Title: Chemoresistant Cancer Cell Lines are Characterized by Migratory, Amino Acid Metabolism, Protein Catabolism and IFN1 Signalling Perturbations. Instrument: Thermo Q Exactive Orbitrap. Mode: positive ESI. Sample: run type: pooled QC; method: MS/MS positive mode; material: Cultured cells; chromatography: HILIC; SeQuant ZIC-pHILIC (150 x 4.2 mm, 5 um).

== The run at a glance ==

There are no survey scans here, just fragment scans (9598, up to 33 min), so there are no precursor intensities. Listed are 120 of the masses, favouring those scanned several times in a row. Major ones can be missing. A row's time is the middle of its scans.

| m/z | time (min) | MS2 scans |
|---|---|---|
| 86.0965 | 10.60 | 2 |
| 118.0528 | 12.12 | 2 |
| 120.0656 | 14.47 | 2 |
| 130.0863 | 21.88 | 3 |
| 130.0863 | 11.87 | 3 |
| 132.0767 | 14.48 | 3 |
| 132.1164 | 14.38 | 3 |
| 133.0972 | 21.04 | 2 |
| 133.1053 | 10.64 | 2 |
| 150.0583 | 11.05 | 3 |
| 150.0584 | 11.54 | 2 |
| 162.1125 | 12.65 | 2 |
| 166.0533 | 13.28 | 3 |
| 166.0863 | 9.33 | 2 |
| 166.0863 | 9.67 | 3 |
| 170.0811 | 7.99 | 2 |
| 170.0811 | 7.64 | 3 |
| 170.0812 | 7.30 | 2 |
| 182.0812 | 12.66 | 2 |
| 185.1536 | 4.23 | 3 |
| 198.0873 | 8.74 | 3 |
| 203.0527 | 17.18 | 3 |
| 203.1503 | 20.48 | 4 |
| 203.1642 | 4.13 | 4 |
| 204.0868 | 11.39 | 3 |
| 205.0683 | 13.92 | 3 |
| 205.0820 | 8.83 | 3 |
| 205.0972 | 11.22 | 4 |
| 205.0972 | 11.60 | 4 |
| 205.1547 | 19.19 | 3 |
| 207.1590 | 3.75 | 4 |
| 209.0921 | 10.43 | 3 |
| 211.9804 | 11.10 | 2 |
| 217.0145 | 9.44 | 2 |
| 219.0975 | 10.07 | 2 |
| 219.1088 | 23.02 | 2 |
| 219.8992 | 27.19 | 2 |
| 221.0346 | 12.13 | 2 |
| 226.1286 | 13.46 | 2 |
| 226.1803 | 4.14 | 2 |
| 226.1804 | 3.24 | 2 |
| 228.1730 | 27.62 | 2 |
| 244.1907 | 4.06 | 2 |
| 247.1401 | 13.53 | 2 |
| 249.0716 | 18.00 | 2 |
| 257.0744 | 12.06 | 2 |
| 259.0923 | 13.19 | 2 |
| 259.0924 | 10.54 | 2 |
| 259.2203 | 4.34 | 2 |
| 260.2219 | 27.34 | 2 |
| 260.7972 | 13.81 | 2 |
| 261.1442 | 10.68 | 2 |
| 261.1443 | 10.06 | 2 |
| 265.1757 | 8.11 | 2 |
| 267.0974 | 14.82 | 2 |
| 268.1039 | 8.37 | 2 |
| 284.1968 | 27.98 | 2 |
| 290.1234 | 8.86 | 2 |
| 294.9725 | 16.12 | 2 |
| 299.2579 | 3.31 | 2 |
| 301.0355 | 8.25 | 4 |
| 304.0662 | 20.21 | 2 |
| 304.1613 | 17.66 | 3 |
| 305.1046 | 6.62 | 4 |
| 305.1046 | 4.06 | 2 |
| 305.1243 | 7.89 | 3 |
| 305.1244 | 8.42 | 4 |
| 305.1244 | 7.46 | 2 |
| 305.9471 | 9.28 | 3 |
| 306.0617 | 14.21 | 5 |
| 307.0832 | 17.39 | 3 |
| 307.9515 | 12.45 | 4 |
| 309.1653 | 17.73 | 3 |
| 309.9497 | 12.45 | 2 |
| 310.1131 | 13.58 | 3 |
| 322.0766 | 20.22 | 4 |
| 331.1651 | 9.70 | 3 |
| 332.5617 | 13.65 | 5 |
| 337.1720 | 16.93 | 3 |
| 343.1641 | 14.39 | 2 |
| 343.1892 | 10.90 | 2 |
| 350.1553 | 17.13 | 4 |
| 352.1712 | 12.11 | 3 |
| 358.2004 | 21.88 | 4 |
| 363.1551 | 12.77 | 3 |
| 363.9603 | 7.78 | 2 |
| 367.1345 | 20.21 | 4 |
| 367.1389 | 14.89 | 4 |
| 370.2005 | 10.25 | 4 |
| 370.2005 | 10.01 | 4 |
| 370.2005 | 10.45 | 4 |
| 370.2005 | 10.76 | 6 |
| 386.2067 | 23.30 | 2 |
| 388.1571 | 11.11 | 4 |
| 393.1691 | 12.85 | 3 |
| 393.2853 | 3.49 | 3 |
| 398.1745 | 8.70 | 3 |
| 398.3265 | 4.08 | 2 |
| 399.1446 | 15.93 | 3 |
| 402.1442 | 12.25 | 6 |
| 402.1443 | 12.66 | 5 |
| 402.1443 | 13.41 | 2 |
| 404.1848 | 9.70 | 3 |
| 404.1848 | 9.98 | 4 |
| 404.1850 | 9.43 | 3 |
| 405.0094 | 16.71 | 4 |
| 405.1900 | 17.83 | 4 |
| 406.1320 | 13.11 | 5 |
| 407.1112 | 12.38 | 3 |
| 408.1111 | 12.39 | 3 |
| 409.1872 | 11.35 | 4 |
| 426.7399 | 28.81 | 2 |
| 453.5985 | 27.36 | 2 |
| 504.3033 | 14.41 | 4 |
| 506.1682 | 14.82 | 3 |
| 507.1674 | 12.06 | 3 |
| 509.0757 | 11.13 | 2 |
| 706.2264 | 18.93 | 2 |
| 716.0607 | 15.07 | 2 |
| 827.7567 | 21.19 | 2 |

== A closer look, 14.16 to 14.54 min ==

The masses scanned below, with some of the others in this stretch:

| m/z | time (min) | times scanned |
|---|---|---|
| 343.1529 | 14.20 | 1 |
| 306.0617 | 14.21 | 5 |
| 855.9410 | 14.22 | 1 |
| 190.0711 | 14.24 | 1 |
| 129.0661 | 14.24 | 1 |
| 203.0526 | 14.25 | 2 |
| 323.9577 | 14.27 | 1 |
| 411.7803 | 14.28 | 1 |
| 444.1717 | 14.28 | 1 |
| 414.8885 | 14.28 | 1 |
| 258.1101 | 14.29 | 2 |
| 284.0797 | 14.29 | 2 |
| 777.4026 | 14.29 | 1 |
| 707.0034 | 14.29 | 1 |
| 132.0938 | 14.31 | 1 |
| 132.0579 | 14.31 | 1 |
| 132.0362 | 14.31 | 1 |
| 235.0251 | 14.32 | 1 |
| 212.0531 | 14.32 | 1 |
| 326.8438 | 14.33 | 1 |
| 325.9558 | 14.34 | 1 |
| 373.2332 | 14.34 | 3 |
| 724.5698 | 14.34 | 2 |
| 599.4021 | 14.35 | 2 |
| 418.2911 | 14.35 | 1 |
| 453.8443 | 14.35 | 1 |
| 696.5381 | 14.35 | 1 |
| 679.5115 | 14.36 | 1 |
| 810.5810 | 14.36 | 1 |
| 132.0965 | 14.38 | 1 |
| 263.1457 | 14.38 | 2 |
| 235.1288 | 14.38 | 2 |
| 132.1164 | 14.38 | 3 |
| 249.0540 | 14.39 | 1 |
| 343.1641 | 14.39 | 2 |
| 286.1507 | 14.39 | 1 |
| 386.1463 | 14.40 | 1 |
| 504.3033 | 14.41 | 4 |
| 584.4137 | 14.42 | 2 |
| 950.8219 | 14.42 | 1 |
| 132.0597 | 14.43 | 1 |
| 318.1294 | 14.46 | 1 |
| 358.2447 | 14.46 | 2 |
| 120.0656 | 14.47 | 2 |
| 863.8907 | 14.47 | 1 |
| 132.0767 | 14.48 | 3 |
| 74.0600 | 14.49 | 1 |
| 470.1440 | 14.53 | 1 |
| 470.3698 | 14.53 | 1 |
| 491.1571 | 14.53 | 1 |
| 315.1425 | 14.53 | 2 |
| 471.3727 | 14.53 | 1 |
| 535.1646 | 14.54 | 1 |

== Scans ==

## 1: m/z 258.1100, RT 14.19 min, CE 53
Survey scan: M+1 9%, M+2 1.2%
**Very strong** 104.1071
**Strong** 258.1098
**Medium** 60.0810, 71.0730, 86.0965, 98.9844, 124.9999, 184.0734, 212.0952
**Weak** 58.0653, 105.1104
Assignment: Neutral formula C8H20NO6P ([M+H]+); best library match Glycero-3-phosphocholine, SMILES C[N+](C)(C)CCOP(=O)([O-])OCC(O)CO.
Peak assignments: 258.1098 C8H21NO6P+ precursor | 184.0734 C5H15NO4P+ | 124.9999 C2H6O4P+ | 104.1071 C5H14NO+ | 98.9844 H4O4P+ | 86.0965 C5H12N+ | 60.0810 C3H10N+ | 58.0653 C3H8N+

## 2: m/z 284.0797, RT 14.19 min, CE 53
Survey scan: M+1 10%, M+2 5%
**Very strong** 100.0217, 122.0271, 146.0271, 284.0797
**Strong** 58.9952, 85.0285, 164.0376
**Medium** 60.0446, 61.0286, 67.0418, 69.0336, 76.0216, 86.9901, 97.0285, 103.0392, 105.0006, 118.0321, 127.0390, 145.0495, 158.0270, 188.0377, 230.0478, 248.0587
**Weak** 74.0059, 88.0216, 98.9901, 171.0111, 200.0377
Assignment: Likely formula C9H17NO7S ([M+H]+, ion C9H18NO7S+). Confidence 0.95.
Chance of each structure for C9H17NO7S [M+H]+: O=C(O)C1CSC(C(O)C(O)C(O)C(O)CO)N1, p=0.16 | O=C(O)C(CS)NC1OC(CO)C(O)C(O)C1O, p=0.04 | O=CC(NC(CS)C(=O)O)C(O)C(O)C(O)CO, p=0.04 | something else, p=0.76
Peak assignments: 284.0797 C9H18NO7S+ precursor | 248.0587 C9H14NO5S+ | 230.0478 C9H12NO4S+ | 200.0377 C8H10NO3S+ | 188.0377 C7H10NO3S+ | 171.0111 C7H7O3S+ | 164.0376 C5H10NO3S+ | 158.0270 C6H8NO2S+ | 146.0271 C5H8NO2S+ | 145.0495 C6H9O4+ | 127.0390 C6H7O3+ | 122.0271 C3H8NO2S+ | 118.0321 C4H8NOS+ | 105.0006 C3H5O2S+ | 103.0392 C4H7O3+ | 100.0217 C4H6NS+ | 98.9901 C4H3OS+ | 97.0285 C5H5O2+ | 88.0216 C3H6NS+ | 86.9901 C3H3OS+ | 85.0285 C4H5O2+ | 76.0216 C2H6NS+ | 74.0059 C2H4NS+ | 69.0336 C4H5O+ | 61.0286 C2H5O2+ | 60.0446 C2H6NO+ | 58.9952 C2H3S+

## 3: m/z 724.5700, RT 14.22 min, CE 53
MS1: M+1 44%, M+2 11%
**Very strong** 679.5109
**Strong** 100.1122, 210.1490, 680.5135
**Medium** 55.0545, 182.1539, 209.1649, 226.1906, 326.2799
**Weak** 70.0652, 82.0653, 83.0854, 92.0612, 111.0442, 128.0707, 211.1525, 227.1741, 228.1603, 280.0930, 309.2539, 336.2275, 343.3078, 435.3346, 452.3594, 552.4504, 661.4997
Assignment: Fragments with one fitting formula: 100.1122 C6H14N+, 55.0545 C4H7+. No formula scored well. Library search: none.

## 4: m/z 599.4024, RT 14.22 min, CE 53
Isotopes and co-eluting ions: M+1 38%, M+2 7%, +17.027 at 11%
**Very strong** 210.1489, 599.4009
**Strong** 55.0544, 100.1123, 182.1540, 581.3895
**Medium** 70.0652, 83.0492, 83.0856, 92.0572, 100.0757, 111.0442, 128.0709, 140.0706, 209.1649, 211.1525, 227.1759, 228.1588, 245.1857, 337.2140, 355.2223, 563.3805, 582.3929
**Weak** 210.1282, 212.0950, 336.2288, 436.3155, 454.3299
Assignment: Fragments with one fitting formula: 140.0706 C7H10NO2+, 128.0709 C6H10NO2+, 111.0442 C6H7O2+, 100.1123 C6H14N+, 100.0757 C5H10NO+, 83.0856 C6H11+, 83.0492 C5H7O+, 70.0652 C4H8N+, 55.0544 C4H7+. No formula scored well. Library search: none.

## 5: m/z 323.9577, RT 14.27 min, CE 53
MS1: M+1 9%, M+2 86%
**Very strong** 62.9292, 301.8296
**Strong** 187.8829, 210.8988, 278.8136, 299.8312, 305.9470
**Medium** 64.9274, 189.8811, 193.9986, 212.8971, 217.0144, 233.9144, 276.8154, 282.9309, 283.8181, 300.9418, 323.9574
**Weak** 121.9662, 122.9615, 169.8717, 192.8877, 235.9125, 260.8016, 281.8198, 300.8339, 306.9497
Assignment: Reads as inorganic or metal-containing ion. Confidence 0.65.

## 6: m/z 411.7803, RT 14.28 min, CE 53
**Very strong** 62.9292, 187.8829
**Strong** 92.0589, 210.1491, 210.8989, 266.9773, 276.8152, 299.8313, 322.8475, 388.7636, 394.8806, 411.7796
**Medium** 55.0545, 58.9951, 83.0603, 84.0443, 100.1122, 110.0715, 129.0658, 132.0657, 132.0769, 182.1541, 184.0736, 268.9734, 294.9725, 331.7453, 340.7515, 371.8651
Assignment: Fragments with one fitting formula: 132.0657 C5H10NO3+, 129.0658 C5H9N2O2+, 110.0715 C5H8N3+, 100.1122 C6H14N+, 84.0443 C4H6NO+, 83.0603 C4H7N2+, 55.0545 C4H7+. No formula scored well. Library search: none.

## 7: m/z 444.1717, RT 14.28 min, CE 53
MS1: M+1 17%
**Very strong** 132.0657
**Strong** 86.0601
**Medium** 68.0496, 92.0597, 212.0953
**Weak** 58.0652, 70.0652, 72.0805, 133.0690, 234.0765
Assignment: Fragments with one fitting formula: 132.0657 C5H10NO3+, 86.0601 C4H8NO+, 68.0496 C4H6N+. No formula scored well. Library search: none.

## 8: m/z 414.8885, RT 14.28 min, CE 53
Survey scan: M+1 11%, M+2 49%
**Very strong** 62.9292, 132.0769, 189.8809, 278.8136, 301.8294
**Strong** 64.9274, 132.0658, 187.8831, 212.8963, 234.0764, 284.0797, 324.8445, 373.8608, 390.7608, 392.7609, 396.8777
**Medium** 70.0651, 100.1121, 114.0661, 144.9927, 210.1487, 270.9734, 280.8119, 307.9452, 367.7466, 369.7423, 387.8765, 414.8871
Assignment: Reads as inorganic or metal-containing ion. Confidence 0.65.

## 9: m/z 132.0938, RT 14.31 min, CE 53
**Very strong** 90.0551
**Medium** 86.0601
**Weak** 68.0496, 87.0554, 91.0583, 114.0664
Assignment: No formula scored well. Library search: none. The spectrum may be mixed.

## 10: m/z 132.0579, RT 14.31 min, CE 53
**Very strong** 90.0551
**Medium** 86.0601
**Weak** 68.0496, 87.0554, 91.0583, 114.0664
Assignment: No formula scored well. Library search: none. The spectrum may be mixed.

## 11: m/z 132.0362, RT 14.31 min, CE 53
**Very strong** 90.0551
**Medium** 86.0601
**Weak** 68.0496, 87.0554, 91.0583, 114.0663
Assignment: Fragments with one fitting formula: 86.0601 C4H8NO+. No formula scored well. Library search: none. The spectrum may be mixed.

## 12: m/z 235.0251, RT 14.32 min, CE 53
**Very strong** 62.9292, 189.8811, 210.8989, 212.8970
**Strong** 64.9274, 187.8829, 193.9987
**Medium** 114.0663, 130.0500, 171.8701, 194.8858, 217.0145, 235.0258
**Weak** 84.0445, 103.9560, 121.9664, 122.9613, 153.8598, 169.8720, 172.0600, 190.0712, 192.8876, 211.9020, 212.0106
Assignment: Reads as inorganic or metal-containing ion. Confidence 0.65. The spectrum may be mixed.

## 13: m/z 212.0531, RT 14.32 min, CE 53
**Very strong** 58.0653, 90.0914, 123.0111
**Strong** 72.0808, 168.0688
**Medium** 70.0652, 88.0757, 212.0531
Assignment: Fragments with one fitting formula: 88.0757 C4H10NO+, 72.0808 C4H10N+, 70.0652 C4H8N+, 58.0653 C3H8N+. No formula scored well. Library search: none. The spectrum may be mixed.

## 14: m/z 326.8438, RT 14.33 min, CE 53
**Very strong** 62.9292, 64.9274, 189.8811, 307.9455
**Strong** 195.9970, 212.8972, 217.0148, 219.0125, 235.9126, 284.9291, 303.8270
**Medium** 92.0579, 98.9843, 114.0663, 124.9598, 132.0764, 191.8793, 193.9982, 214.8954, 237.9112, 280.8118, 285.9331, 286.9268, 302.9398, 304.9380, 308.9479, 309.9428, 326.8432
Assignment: Reads as inorganic or metal-containing ion. Confidence 0.65. The spectrum may be mixed.

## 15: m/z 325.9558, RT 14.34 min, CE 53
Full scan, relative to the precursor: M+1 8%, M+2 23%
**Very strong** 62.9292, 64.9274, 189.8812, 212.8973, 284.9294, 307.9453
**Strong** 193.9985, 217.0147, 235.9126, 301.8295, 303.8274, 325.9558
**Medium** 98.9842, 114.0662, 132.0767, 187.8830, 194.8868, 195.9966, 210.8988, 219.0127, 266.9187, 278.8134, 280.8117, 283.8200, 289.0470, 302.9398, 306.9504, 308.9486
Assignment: Reads as inorganic or metal-containing ion. Confidence 0.65.

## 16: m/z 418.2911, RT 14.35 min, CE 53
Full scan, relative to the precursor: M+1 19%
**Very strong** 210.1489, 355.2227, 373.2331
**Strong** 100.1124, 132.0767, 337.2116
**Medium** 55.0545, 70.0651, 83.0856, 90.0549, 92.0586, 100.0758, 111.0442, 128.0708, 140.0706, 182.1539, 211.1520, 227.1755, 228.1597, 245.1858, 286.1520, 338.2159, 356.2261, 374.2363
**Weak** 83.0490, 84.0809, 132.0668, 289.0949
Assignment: Best ion formula, uncertain: C20H40N3O6+. Confidence 0.68.
Peak assignments: 373.2331 C18H33N2O6+ | 355.2227 C18H31N2O5+ | 337.2116 C18H29N2O4+ | 245.1858 C12H25N2O3+ | 228.1597 C12H22NO3+ | 227.1755 C12H23N2O2+ | 210.1489 C12H20NO2+ | 182.1539 C11H20NO+ | 140.0706 C7H10NO2+ | 132.0767 C4H10N3O2+ | 128.0708 C6H10NO2+ | 111.0442 C6H7O2+ | 100.1124 C6H14N+ | 100.0758 C5H10NO+ | 90.0549 C3H8NO2+ | 83.0856 C6H11+ | 83.0490 C5H7O+ | 70.0651 C4H8N+ | 55.0545 C4H7+

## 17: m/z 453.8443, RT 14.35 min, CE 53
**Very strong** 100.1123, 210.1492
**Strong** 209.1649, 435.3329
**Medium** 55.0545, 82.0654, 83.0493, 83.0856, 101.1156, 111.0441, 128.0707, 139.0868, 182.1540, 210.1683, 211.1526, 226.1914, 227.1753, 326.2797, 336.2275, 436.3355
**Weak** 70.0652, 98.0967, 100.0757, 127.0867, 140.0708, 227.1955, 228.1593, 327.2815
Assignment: Fragments with one fitting formula: 139.0868 C7H11N2O+, 128.0707 C6H10NO2+, 111.0441 C6H7O2+, 100.1123 C6H14N+, 83.0856 C6H11+, 83.0493 C5H7O+, 82.0654 C5H8N+, 55.0545 C4H7+. No formula scored well. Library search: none. The spectrum may be mixed.

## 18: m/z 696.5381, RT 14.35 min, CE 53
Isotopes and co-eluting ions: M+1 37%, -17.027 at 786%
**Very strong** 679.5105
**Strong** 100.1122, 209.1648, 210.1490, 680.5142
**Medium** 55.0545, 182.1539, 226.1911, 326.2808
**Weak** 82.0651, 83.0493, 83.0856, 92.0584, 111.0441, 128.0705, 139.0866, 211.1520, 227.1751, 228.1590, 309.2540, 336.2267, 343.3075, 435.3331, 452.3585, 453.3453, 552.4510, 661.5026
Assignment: [M+NH4]+ of C36H66N6O6; a weak lead is O=C1CCCCC(=O)NCCCCCCNC(=O)CCCCC(=O)NCCCCCCNC(=O)CCCCC(=O)NCCCCCCN1 or something close to it. Confidence 0.51.
Chance of each structure for C36H66N6O6 [M+NH4]+: O=C1CCCCC(=O)NCCCCCCNC(=O)CCCCC(=O)NCCCCCCNC(=O)CCCCC(=O)NCCCCCCN1, p=0.36 | something else, p=0.64
Peak assignments: 679.5105 C36H67N6O6+ | 661.5026 C36H65N6O5+ | 326.2808 C18H36N3O2+ | 228.1590 C12H22NO3+ | 226.1911 C12H24N3O+ | 210.1490 C12H20NO2+ | 209.1648 C12H21N2O+ | 182.1539 C11H20NO+ | 111.0441 C6H7O2+ | 100.1122 C6H14N+ | 83.0856 C6H11+ | 55.0545 C4H7+

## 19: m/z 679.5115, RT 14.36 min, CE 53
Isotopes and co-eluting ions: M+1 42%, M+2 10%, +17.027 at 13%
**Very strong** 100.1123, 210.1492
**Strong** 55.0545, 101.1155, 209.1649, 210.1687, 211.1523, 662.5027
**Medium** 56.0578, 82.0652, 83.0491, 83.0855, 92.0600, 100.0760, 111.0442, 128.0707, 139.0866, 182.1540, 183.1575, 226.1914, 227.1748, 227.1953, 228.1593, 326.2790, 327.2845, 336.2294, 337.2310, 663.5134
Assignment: Best ion formula, uncertain: C36H67N6O6+. Another ion of the same compound would help confirm this. Confidence 0.79.
Peak assignments: 336.2294 C18H30N3O3+ | 228.1593 C12H22NO3+ | 227.1748 C12H23N2O2+ | 226.1914 C12H24N3O+ | 210.1492 C12H20NO2+ | 209.1649 C12H21N2O+ | 182.1540 C11H20NO+ | 139.0866 C7H11N2O+ | 128.0707 C6H10NO2+ | 111.0442 C6H7O2+ | 100.1123 C6H14N+ | 100.0760 C5H10NO+ | 83.0855 C6H11+ | 83.0491 C5H7O+ | 82.0652 C5H8N+ | 55.0545 C4H7+

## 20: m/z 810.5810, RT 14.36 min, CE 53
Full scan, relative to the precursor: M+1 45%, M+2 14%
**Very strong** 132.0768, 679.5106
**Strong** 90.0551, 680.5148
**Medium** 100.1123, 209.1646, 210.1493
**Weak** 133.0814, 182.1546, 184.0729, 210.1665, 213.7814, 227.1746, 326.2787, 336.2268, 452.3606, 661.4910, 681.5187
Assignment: Fragments with one fitting formula: 100.1123 C6H14N+, 90.0551 C3H8NO2+. No formula scored well. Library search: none.

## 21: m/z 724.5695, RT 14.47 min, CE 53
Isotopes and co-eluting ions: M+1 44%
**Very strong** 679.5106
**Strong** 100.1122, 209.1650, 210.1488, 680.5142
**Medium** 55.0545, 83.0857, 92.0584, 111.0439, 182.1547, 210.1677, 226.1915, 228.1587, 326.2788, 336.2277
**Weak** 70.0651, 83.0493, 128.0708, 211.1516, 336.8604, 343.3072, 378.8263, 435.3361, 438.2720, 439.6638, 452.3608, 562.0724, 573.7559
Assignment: Fragments with one fitting formula: 111.0439 C6H7O2+, 100.1122 C6H14N+, 83.0857 C6H11+, 55.0545 C4H7+. No formula scored well. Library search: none.

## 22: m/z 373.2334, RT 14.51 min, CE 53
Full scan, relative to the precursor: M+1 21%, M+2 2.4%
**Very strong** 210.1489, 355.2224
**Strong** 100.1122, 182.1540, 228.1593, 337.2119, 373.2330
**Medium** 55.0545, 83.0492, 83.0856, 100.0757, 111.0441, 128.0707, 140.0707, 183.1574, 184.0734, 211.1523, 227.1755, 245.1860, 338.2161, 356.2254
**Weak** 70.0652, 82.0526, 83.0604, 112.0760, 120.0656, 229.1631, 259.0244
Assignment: [M+H]+ of C18H32N2O6, probably O=C(O)CCCCC(=O)NCCCCCCNC(=O)CCCCC(=O)O. Confidence 0.76.
Chance of each structure for C18H32N2O6 [M+H]+: O=C(O)CCCCC(=O)NCCCCCCNC(=O)CCCCC(=O)O, p=0.76 | something else, p=0.24
Peak assignments: 373.2330 C18H33N2O6+ precursor | 355.2224 C18H31N2O5+ | 337.2119 C18H29N2O4+ | 245.1860 C12H25N2O3+ | 228.1593 C12H22NO3+ | 227.1755 C12H23N2O2+ | 210.1489 C12H20NO2+ | 182.1540 C11H20NO+ | 140.0707 C7H10NO2+ | 128.0707 C6H10NO2+ | 120.0656 C4H10NO3+ | 111.0441 C6H7O2+ | 100.1122 C6H14N+ | 100.0757 C5H10NO+ | 83.0856 C6H11+ | 83.0604 C4H7N2+ | 83.0492 C5H7O+ | 70.0652 C4H8N+ | 55.0545 C4H7+

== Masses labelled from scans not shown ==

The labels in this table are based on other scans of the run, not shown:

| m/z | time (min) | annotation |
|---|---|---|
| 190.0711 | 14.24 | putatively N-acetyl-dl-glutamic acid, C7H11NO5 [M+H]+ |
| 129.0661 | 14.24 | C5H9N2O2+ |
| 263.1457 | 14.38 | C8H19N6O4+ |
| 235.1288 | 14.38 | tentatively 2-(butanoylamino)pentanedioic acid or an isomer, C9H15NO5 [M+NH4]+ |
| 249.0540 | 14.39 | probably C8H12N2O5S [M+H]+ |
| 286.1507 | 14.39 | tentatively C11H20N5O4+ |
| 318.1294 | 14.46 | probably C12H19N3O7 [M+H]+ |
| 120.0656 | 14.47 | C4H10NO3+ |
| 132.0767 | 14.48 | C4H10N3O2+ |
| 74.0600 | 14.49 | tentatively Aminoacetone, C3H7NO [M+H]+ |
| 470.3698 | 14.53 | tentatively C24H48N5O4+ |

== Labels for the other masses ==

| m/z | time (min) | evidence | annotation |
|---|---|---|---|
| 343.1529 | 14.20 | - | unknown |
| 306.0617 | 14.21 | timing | probably [M+Na]+ of the molecule that gives 284.0797 (C9H17NO7S) |
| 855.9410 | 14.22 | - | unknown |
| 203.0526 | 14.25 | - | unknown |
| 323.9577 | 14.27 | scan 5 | probably an inorganic or metal-containing ion |
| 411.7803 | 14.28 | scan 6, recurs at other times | unknown (perhaps background, or a peak's tail) |
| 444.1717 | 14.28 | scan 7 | unknown |
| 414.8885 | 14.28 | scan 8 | probably an inorganic or metal-containing ion |
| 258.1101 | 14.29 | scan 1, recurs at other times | putatively Glycero-3-phosphocholine, C8H20NO6P [M+H]+ (perhaps background, or a peak's tail) |
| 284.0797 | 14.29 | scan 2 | probably C9H17NO7S [M+H]+ |
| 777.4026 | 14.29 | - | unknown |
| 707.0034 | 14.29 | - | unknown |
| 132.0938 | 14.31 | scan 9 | unknown |
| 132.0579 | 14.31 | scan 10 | unknown |
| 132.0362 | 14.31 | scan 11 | unknown |
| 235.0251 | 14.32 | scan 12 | probably an inorganic or metal-containing ion |
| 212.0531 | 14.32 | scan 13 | unknown |
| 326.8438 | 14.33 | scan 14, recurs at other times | probably an inorganic or metal-containing ion (perhaps background, or a peak's tail) |
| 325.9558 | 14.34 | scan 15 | probably an inorganic or metal-containing ion |
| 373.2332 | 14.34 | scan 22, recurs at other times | likely O=C(O)CCCCC(=O)NCCCCCCNC(=O)CCCCC(=O)O, C18H32N2O6 [M+H]+, usually a lab contaminant (perhaps background, or a peak's tail) |
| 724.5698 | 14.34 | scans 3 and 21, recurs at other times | unknown (perhaps background, or a peak's tail) |
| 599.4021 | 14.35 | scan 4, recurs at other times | unknown (perhaps background, or a peak's tail) |
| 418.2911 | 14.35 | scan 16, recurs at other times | tentatively C20H40N3O6+ (perhaps background, or a peak's tail) |
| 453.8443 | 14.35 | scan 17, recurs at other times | unknown (perhaps background, or a peak's tail) |
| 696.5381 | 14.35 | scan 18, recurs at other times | tentatively O=C1CCCCC(=O)NCCCCCCNC(=O)CCCCC(=O)NCCCCCCNC(=O)CCCCC(=O)NCCCCCCN1 or an isomer, C36H66N6O6 [M+NH4]+, usually a lab contaminant (perhaps background, or a peak's tail) |
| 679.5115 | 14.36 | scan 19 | tentatively C36H67N6O6+ |
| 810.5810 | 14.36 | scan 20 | unknown |
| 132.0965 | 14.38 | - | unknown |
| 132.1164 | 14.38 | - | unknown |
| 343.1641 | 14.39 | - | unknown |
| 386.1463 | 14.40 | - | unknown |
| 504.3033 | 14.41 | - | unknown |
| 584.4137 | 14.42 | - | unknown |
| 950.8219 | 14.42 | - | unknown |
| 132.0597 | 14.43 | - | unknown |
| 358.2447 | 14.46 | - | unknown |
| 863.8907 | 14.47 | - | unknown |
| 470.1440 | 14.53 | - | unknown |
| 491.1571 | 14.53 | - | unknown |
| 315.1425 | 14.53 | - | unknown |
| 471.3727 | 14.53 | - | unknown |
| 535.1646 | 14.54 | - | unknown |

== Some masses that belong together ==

- At 14.29 min, 2 masses probably come from one molecule, C9H17NO7S: 284.0797 [M+H]+ and 306.0617 [M+Na]+.